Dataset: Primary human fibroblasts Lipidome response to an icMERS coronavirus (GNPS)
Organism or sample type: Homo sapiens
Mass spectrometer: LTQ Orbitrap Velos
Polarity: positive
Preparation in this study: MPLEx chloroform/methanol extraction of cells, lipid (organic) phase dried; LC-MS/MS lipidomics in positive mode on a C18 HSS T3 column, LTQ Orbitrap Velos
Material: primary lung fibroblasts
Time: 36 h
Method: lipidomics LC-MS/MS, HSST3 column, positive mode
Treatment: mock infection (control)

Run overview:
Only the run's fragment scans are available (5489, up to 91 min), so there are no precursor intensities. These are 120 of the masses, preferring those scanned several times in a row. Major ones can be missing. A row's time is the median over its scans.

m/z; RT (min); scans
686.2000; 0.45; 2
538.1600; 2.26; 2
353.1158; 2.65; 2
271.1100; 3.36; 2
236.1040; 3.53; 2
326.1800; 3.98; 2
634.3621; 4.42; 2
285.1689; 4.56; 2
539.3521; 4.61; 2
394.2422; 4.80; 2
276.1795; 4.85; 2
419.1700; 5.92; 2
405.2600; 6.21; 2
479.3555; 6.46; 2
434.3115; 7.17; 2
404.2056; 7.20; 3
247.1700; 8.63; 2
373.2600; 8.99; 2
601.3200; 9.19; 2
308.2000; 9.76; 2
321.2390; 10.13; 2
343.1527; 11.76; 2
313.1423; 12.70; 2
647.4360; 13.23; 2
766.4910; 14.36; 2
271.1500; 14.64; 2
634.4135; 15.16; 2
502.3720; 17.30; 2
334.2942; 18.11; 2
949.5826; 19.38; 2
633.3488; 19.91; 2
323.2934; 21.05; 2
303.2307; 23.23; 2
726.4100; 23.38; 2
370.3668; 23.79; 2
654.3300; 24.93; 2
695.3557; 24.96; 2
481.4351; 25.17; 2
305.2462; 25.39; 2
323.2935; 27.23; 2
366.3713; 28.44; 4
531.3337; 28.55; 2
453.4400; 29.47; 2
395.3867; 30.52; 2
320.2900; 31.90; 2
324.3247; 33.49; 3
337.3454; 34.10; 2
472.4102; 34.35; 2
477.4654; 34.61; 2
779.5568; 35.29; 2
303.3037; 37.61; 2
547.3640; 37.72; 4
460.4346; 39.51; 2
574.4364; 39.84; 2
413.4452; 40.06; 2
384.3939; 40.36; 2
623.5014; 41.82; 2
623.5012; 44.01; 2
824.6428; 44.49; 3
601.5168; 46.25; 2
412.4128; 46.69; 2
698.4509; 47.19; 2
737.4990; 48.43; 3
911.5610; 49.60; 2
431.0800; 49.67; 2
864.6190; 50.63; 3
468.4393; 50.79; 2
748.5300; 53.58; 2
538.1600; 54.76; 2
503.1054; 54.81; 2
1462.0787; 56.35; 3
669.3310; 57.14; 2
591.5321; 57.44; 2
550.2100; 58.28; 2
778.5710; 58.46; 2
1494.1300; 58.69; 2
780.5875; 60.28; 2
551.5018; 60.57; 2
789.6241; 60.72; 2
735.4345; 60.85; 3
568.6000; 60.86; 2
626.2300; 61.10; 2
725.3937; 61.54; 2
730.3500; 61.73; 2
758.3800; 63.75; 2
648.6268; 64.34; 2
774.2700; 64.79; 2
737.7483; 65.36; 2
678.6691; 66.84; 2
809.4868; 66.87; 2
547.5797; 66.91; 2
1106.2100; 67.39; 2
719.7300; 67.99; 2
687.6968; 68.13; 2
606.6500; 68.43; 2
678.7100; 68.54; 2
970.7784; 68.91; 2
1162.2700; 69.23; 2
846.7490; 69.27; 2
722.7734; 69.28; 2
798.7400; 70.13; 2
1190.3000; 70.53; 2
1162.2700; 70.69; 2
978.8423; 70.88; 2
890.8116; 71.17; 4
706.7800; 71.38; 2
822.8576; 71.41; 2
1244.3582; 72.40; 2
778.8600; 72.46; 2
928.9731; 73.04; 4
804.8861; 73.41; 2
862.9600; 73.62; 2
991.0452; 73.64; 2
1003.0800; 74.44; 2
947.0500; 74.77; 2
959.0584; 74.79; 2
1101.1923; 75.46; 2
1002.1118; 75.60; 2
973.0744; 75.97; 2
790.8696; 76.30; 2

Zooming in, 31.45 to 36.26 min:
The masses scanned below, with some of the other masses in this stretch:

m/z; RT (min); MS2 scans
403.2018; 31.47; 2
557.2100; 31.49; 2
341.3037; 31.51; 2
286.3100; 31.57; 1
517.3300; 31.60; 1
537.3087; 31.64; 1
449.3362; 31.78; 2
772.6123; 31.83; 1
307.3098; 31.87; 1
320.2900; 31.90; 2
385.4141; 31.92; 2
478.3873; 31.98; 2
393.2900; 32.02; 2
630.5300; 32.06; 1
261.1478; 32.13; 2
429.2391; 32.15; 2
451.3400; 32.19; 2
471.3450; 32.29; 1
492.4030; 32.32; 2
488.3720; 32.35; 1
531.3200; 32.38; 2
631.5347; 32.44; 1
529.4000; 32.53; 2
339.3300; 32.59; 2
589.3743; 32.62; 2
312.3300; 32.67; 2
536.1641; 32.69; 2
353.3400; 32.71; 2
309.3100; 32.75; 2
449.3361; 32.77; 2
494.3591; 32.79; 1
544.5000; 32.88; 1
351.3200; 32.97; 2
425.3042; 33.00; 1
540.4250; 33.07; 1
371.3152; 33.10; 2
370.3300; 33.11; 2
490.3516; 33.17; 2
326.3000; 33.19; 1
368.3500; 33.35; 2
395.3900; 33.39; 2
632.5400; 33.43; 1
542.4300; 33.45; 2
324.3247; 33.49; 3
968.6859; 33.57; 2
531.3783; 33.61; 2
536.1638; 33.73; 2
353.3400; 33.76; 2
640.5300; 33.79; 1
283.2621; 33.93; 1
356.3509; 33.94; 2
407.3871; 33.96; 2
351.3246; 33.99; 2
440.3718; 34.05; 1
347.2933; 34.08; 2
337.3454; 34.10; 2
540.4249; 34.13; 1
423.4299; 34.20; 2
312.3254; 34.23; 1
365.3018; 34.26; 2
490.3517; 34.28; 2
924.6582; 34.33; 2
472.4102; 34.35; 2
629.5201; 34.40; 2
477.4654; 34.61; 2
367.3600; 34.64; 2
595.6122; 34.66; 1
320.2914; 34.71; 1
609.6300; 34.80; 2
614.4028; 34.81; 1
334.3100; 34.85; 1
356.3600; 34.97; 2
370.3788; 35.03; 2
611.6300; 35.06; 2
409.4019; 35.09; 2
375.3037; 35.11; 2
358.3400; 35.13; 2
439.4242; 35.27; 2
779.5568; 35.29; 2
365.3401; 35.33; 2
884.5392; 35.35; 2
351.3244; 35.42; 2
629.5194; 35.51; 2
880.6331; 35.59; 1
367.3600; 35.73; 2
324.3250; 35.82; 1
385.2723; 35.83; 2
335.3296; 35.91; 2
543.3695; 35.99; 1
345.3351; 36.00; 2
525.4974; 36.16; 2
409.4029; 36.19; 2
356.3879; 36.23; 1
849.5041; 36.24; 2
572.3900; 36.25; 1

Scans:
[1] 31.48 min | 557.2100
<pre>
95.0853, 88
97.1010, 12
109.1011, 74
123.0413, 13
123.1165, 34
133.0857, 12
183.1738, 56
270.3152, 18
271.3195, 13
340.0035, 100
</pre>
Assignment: By mass alone: 123.1165 C9H15+, 109.1011 C8H13+, 97.1010 C7H13+, 95.0853 C7H11+.

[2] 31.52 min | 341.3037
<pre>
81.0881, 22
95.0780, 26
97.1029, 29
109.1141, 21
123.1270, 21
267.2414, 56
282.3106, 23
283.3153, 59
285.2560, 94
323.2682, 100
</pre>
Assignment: Tentative composition C21H41O3+. Some main peaks are unassigned, so the spectrum may be mixed.

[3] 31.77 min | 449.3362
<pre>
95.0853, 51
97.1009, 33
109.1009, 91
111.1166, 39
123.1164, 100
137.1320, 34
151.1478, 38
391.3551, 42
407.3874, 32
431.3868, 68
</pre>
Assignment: By mass alone: 151.1478 C11H19+, 137.1320 C10H17+, 123.1164 C9H15+, 111.1166 C8H15+, 109.1009 C8H13+, 97.1009 C7H13+, 95.0853 C7H11+.

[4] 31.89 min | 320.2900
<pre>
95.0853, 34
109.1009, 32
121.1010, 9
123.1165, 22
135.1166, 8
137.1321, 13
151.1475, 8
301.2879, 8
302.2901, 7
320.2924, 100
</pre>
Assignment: By mass alone: 109.1009 C8H13+, 95.0853 C7H11+.

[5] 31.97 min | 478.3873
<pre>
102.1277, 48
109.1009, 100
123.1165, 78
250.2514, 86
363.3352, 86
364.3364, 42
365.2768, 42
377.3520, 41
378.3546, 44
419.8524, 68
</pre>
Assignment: The ion is C29H52NO4+. A better scan would help confirm this.

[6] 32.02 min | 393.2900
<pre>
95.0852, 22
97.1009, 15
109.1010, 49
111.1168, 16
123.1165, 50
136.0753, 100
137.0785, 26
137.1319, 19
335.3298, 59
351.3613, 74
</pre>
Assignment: By mass alone: 137.1319 C10H17+, 123.1165 C9H15+, 111.1168 C8H15+, 109.1010 C8H13+, 97.1009 C7H13+, 95.0852 C7H11+.

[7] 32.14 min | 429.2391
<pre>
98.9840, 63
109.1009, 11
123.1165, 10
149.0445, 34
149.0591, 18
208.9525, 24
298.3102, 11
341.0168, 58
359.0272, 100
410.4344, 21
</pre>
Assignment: Reads as siloxane background ion.

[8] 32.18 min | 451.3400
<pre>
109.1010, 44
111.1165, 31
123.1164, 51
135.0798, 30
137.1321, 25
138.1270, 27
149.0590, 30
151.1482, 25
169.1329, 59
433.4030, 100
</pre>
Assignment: By mass alone: 151.1482 C11H19+, 138.1270 C9H16N+, 137.1321 C10H17+, 123.1164 C9H15+, 111.1165 C8H15+, 109.1010 C8H13+.

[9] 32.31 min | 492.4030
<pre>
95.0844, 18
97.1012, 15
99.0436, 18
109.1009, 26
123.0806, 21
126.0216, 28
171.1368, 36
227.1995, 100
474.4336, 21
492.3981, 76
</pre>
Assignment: Tentative composition C30H54NO4+. A better scan would help confirm this.
Peak formulas, by exact mass: m/z 492.3981 C30H54NO4+ precursor | m/z 227.1995 C14H27O2+ | m/z 171.1368 C10H19O2+ | m/z 123.0806 C8H11O+ | m/z 109.1009 C8H13+ | m/z 99.0436 C5H7O2+ | m/z 97.1012 C7H13+ | m/z 95.0844 C7H11+

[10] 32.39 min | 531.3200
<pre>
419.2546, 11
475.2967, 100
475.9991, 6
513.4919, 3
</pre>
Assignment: Tentative composition C34H39N6+. A better scan would help confirm this.
Peak formulas, by exact mass: m/z 475.2967 C33H37N3+•

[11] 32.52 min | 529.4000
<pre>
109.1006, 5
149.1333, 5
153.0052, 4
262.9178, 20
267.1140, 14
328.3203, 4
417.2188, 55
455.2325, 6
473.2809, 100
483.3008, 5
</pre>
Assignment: Tentative composition C32H53N2O4+. A better scan would help confirm this. Some main peaks are unassigned, so the spectrum may be mixed.

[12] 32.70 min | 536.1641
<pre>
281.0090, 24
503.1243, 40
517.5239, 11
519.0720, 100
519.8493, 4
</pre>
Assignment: Reads as siloxane background ion. A better scan would help confirm this.

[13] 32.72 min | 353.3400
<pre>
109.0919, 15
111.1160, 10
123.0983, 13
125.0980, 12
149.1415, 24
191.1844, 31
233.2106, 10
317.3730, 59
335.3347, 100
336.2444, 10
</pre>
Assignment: Tentative composition C23H45O2+. Some main peaks are unassigned, so the spectrum may be mixed.

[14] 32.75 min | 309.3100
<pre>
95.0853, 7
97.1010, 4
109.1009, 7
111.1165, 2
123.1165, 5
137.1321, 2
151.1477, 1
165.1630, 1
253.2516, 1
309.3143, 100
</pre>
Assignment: By mass alone: 109.1009 C8H13+, 97.1010 C7H13+, 95.0853 C7H11+.

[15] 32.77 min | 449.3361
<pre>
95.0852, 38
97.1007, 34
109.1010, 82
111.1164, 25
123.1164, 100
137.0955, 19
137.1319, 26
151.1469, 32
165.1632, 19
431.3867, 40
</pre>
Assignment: By mass alone: 165.1632 C12H21+, 137.1319 C10H17+, 123.1164 C9H15+, 111.1164 C8H15+, 109.1010 C8H13+, 97.1007 C7H13+, 95.0852 C7H11+.

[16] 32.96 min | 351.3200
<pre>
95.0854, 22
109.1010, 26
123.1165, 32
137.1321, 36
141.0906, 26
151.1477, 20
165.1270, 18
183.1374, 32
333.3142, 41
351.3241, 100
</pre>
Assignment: By mass alone: 151.1477 C11H19+, 137.1321 C10H17+, 123.1165 C9H15+, 109.1010 C8H13+, 95.0854 C7H11+.

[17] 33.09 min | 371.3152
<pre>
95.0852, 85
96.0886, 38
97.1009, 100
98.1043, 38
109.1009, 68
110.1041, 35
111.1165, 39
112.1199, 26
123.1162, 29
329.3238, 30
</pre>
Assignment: Tentative composition C22H43O4+. A better scan would help confirm this.

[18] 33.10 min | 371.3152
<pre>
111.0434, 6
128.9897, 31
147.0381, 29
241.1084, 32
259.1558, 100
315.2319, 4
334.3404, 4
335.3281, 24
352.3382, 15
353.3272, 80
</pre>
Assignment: Tentative composition C22H43O4+. A better scan would help confirm this. Some main peaks are unassigned, so the spectrum may be mixed.

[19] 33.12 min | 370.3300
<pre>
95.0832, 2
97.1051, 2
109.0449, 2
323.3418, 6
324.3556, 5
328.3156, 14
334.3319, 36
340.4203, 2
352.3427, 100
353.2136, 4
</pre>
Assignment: The ion is C22H44NO3+. A better scan would help confirm this. Some main peaks are unassigned, so the spectrum may be mixed.

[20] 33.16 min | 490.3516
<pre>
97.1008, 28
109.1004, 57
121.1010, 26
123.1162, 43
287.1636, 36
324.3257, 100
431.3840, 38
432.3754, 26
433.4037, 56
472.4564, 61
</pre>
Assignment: Tentative composition C29H48NO5+.
Peak formulas, by exact mass: m/z 324.3257 C21H42NO+ | m/z 287.1636 C18H23O3+ | m/z 123.1162 C9H15+ | m/z 121.1010 C9H13+ | m/z 109.1004 C8H13+ | m/z 97.1008 C7H13+

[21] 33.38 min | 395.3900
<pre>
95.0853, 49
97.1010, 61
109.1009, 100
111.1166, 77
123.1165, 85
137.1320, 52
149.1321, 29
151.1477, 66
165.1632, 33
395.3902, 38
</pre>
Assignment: Likely formula C26H50O2 ([M+H]+, ion C26H51O2+).
Peak formulas, by exact mass: m/z 395.3902 C26H51O2+ precursor | m/z 165.1632 C12H21+ | m/z 151.1477 C11H19+ | m/z 149.1321 C11H17+ | m/z 137.1320 C10H17+ | m/z 123.1165 C9H15+ | m/z 111.1166 C8H15+ | m/z 109.1009 C8H13+ | m/z 97.1010 C7H13+ | m/z 95.0853 C7H11+

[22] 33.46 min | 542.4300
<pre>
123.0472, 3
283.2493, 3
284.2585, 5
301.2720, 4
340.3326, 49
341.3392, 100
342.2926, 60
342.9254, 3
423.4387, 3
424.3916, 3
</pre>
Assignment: Ranked ion formulas (unconfirmed): C31H61NO4P+, score 0.15.

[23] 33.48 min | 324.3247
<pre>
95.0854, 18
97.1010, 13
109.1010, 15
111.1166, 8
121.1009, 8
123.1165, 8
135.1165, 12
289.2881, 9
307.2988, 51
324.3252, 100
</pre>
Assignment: Tentative composition C21H42NO+.
Peak formulas, by exact mass: m/z 324.3252 C21H42NO+ precursor | m/z 307.2988 C21H39O+ (NH3 lost) | m/z 289.2881 C21H37+ (H2O + NH3 lost) | m/z 135.1165 C10H15+ | m/z 123.1165 C9H15+ | m/z 121.1009 C9H13+ | m/z 111.1166 C8H15+ | m/z 109.1010 C8H13+ | m/z 97.1010 C7H13+ | m/z 95.0854 C7H11+

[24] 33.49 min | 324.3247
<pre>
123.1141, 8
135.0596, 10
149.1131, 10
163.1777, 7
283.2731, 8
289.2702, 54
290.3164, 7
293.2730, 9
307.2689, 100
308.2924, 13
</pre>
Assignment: Tentative composition C21H42NO+. A better scan would help confirm this. Some main peaks are unassigned, so the spectrum may be mixed.

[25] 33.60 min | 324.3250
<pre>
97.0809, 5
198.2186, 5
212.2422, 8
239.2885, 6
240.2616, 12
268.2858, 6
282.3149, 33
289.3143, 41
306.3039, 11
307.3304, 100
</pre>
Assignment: Tentative composition C21H42NO+. A better scan would help confirm this. Some main peaks are unassigned, so the spectrum may be mixed.

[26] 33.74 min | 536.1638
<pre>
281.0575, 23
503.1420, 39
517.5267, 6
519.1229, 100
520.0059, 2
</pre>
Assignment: Reads as siloxane background ion. A better scan would help confirm this.

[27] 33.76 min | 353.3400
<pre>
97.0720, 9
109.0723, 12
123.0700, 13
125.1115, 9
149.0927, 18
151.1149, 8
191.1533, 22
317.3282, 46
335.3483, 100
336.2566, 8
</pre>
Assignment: The ion is C23H45O2+. A better scan would help confirm this. Some main peaks are unassigned, so the spectrum may be mixed.

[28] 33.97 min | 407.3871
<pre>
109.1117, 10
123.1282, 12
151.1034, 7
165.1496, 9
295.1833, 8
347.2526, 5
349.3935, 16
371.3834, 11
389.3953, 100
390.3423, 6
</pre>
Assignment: The ion is C27H51O2+. A better scan would help confirm this. Some main peaks are unassigned, so the spectrum may be mixed.

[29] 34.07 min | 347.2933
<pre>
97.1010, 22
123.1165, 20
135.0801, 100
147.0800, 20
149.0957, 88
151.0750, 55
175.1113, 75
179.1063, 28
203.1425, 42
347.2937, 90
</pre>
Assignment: The ion is C23H39O2+.
Peak formulas, by exact mass: m/z 347.2937 C23H39O2+ precursor | m/z 203.1425 C14H19O+ | m/z 179.1063 C11H15O2+ | m/z 175.1113 C12H15O+ | m/z 151.0750 C9H11O2+ | m/z 149.0957 C10H13O+ | m/z 147.0800 C10H11O+ | m/z 135.0801 C9H11O+ | m/z 123.1165 C9H15+ | m/z 97.1010 C7H13+

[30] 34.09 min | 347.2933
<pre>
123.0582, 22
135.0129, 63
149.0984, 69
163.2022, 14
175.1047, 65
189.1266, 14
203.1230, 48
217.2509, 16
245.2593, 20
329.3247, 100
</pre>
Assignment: The ion is C23H39O2+. A better scan would help confirm this. Some main peaks are unassigned, so the spectrum may be mixed.

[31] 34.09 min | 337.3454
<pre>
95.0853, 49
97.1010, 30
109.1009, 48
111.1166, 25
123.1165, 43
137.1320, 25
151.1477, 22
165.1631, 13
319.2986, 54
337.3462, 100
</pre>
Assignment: Likely formula C23H44O ([M+H]+, ion C23H45O+).
Peak formulas, by exact mass: m/z 337.3462 C23H45O+ precursor | m/z 165.1631 C12H21+ | m/z 151.1477 C11H19+ | m/z 137.1320 C10H17+ | m/z 123.1165 C9H15+ | m/z 111.1166 C8H15+ | m/z 109.1009 C8H13+ | m/z 97.1010 C7H13+ | m/z 95.0853 C7H11+
Ranked candidates for C23H44O [M+H]+: tricos-14-en-6-one, CCCCCCCCC=CCCCCCCCC(=O)CCCCC 0.09 | tricos-14-en-2-one, CCCCCCCCC=CCCCCCCCCCCCC(C)=O 0.04 | none of these 0.87

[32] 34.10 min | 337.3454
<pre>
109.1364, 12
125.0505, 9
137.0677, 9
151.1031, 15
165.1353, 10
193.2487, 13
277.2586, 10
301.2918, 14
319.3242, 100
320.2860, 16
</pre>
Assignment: The ion is C23H45O+. A better scan would help confirm this. Some main peaks are unassigned, so the spectrum may be mixed.

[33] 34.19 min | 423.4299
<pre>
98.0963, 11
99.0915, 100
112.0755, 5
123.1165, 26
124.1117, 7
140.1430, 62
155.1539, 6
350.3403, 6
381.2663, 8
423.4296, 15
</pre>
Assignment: Likely formula C27H54N2O ([M+H]+, ion C27H55N2O+).
Peak formulas, by exact mass: m/z 423.4296 C27H55N2O+ precursor | m/z 350.3403 C23H44NO+ (C4H11N lost) | m/z 155.1539 C9H19N2+ | m/z 140.1430 C9H18N+ | m/z 124.1117 C8H14N+ | m/z 123.1165 C9H15+ | m/z 112.0755 C6H10NO+ | m/z 99.0915 C5H11N2+ | m/z 98.0963 C6H12N+
Ranked candidates for C27H54N2O [M+H]+: N-(2,2,6,6-tetramethylpiperidin-4-yl)octadecanamide, CCCCCCCCCCCCCCCCCC(=O)NC1CC(C)(C)NC(C)(C)C1 0.46 | none of these 0.54

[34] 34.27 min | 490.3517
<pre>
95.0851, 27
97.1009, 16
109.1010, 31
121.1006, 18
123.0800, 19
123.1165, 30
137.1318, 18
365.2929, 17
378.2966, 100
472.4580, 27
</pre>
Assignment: Tentative composition C29H48NO5+.

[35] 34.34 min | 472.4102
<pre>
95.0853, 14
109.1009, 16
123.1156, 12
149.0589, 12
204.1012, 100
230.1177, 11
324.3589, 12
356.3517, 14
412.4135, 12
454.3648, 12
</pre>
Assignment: By mass alone: 109.1009 C8H13+, 95.0853 C7H11+. Ranked ion formulas (unconfirmed): C31H54NO2+, score 0.34.

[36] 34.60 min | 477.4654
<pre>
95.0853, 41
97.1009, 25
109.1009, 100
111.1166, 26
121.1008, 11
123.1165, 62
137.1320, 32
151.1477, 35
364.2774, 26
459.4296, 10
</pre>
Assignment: Tentative composition C32H61O2+.
Peak formulas, by exact mass: m/z 151.1477 C11H19+ | m/z 137.1320 C10H17+ | m/z 123.1165 C9H15+ | m/z 121.1008 C9H13+ | m/z 111.1166 C8H15+ | m/z 109.1009 C8H13+ | m/z 97.1009 C7H13+ | m/z 95.0853 C7H11+

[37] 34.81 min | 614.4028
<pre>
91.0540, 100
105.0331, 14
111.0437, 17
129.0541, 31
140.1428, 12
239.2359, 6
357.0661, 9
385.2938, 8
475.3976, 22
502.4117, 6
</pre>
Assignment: The ion is C36H56NO7+.
Peak formulas, by exact mass: m/z 475.3976 C30H53NO3+• | m/z 385.2938 C22H41O5+ | m/z 239.2359 C16H31O+ | m/z 129.0541 C6H9O3+ | m/z 111.0437 C6H7O2+ | m/z 105.0331 C7H5O+ | m/z 91.0540 C7H7+

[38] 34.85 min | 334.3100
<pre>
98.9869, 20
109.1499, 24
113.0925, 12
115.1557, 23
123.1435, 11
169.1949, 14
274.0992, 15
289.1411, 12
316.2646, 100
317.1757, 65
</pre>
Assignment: By mass alone: 169.1949 C12H25+.

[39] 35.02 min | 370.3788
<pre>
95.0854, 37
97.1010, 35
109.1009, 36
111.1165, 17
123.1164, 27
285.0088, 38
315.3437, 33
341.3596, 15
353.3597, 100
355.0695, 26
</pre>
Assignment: By mass alone: 123.1164 C9H15+, 111.1165 C8H15+, 109.1009 C8H13+, 97.1010 C7H13+, 95.0854 C7H11+.

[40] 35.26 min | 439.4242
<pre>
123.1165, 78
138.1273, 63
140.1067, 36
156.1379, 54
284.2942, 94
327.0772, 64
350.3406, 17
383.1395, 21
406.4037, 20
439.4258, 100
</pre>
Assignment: Likely formula C27H54N2O2 ([M+H]+, ion C27H55N2O2+). Class: Fatty Acyls.
Peak formulas, by exact mass: m/z 439.4258 C27H55N2O2+ precursor | m/z 350.3406 C23H44NO+ (C4H11NO lost) | m/z 284.2942 C18H38NO+ | m/z 156.1379 C9H18NO+ | m/z 140.1067 C8H14NO+ | m/z 138.1273 C9H16N+ | m/z 123.1165 C9H15+
Ranked candidates for C27H54N2O2 [M+H]+: CCCCCCCCCCCCCCCCCC(=O)NC1CC(C)(C)N(O)C(C)(C)C1 0.61 | none of these 0.39

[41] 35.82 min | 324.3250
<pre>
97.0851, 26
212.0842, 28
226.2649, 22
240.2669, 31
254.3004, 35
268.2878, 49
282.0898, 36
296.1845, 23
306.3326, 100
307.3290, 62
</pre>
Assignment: No confident match or formula.

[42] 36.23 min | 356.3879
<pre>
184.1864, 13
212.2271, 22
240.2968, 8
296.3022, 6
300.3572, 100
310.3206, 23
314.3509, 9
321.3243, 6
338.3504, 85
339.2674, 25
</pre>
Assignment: Tentative composition C23H50NO+.

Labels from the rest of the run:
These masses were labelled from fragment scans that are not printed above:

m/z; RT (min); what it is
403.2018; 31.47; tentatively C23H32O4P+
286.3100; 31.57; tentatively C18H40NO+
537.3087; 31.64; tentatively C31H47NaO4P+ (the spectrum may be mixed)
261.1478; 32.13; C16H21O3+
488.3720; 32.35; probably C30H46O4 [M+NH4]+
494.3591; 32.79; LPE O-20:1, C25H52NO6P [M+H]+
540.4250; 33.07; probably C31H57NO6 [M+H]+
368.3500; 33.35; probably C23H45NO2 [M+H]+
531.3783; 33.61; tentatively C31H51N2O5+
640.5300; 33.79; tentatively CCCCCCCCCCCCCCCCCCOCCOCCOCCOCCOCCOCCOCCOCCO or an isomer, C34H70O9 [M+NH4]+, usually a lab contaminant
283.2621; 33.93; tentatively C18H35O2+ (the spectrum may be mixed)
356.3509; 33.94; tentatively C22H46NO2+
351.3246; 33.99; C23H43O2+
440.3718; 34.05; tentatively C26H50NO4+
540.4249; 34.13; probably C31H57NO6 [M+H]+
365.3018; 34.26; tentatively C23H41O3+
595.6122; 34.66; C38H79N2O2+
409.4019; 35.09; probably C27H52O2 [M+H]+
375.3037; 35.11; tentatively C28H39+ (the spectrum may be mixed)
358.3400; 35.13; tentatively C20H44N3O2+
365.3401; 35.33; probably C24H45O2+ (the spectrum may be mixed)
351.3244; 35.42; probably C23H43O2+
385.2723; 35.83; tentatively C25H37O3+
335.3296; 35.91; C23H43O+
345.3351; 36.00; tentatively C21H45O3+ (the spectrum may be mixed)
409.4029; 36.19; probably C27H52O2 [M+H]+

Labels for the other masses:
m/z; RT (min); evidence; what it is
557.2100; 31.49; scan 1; unlabelled
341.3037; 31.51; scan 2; tentatively C21H41O3+ (the spectrum may be mixed)
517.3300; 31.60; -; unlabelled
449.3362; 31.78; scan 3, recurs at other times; unlabelled (perhaps background, or a peak's tail)
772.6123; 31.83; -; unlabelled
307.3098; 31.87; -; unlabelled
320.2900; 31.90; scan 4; unlabelled
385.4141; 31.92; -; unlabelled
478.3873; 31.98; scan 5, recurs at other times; probably C29H52NO4+ (perhaps background, or a peak's tail)
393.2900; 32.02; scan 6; unlabelled
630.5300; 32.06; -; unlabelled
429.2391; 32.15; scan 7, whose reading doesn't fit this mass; unlabelled
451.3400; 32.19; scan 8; unlabelled
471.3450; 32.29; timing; probably [M+H]+ of the molecule that gives 488.3720 (C30H46O4)
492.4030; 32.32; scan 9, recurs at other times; tentatively C30H54NO4+ (perhaps background, or a peak's tail)
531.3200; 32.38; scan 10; tentatively C34H39N6+
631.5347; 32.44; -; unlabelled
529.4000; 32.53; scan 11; tentatively C32H53N2O4+ (the spectrum may be mixed)
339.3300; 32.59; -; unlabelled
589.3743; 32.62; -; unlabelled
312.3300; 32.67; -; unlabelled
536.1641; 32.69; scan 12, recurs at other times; probably a siloxane background ion (perhaps background, or a peak's tail)
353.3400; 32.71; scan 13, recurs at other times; tentatively C23H45O2+ (the spectrum may be mixed) (perhaps background, or a peak's tail)
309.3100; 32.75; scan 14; unlabelled
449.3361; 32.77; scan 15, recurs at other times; unlabelled (perhaps background, or a peak's tail)
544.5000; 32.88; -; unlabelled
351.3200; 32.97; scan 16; unlabelled
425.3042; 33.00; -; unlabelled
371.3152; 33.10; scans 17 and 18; tentatively C22H43O4+
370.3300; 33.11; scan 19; probably C22H44NO3+ (the spectrum may be mixed)
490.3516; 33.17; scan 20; tentatively C29H48NO5+
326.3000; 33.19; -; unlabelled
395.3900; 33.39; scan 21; probably C26H50O2 [M+H]+
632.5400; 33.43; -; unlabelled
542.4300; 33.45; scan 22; unlabelled
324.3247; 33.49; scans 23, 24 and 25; tentatively C21H42NO+
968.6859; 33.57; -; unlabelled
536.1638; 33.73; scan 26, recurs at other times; probably a siloxane background ion (perhaps background, or a peak's tail)
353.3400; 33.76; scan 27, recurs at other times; probably C23H45O2+ (the spectrum may be mixed) (perhaps background, or a peak's tail)
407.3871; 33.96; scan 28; probably C27H51O2+ (the spectrum may be mixed)
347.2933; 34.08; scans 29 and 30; C23H39O2+
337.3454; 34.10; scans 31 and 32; probably C23H44O [M+H]+
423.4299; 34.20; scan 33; probably C27H54N2O [M+H]+
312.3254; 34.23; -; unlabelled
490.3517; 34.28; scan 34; tentatively C29H48NO5+
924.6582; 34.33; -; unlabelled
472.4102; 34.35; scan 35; unlabelled
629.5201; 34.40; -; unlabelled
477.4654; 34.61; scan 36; tentatively C32H61O2+
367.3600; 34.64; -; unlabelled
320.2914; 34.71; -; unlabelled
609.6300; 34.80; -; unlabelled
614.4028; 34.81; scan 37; C36H56NO7+
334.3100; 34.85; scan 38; unlabelled
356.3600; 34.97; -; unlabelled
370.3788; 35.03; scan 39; unlabelled
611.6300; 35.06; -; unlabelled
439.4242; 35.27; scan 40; probably C27H54N2O2 [M+H]+
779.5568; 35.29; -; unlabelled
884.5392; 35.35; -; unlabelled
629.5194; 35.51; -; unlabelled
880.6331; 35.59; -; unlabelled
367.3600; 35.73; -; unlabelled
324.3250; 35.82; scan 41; unlabelled
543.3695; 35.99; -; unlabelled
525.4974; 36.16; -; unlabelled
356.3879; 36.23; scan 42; tentatively C23H50NO+
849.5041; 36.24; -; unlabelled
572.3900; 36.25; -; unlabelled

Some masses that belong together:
- At 32.35 min, 2 masses probably come from one molecule, C30H46O4: 488.3720 [M+NH4]+ and 471.3450 [M+H]+.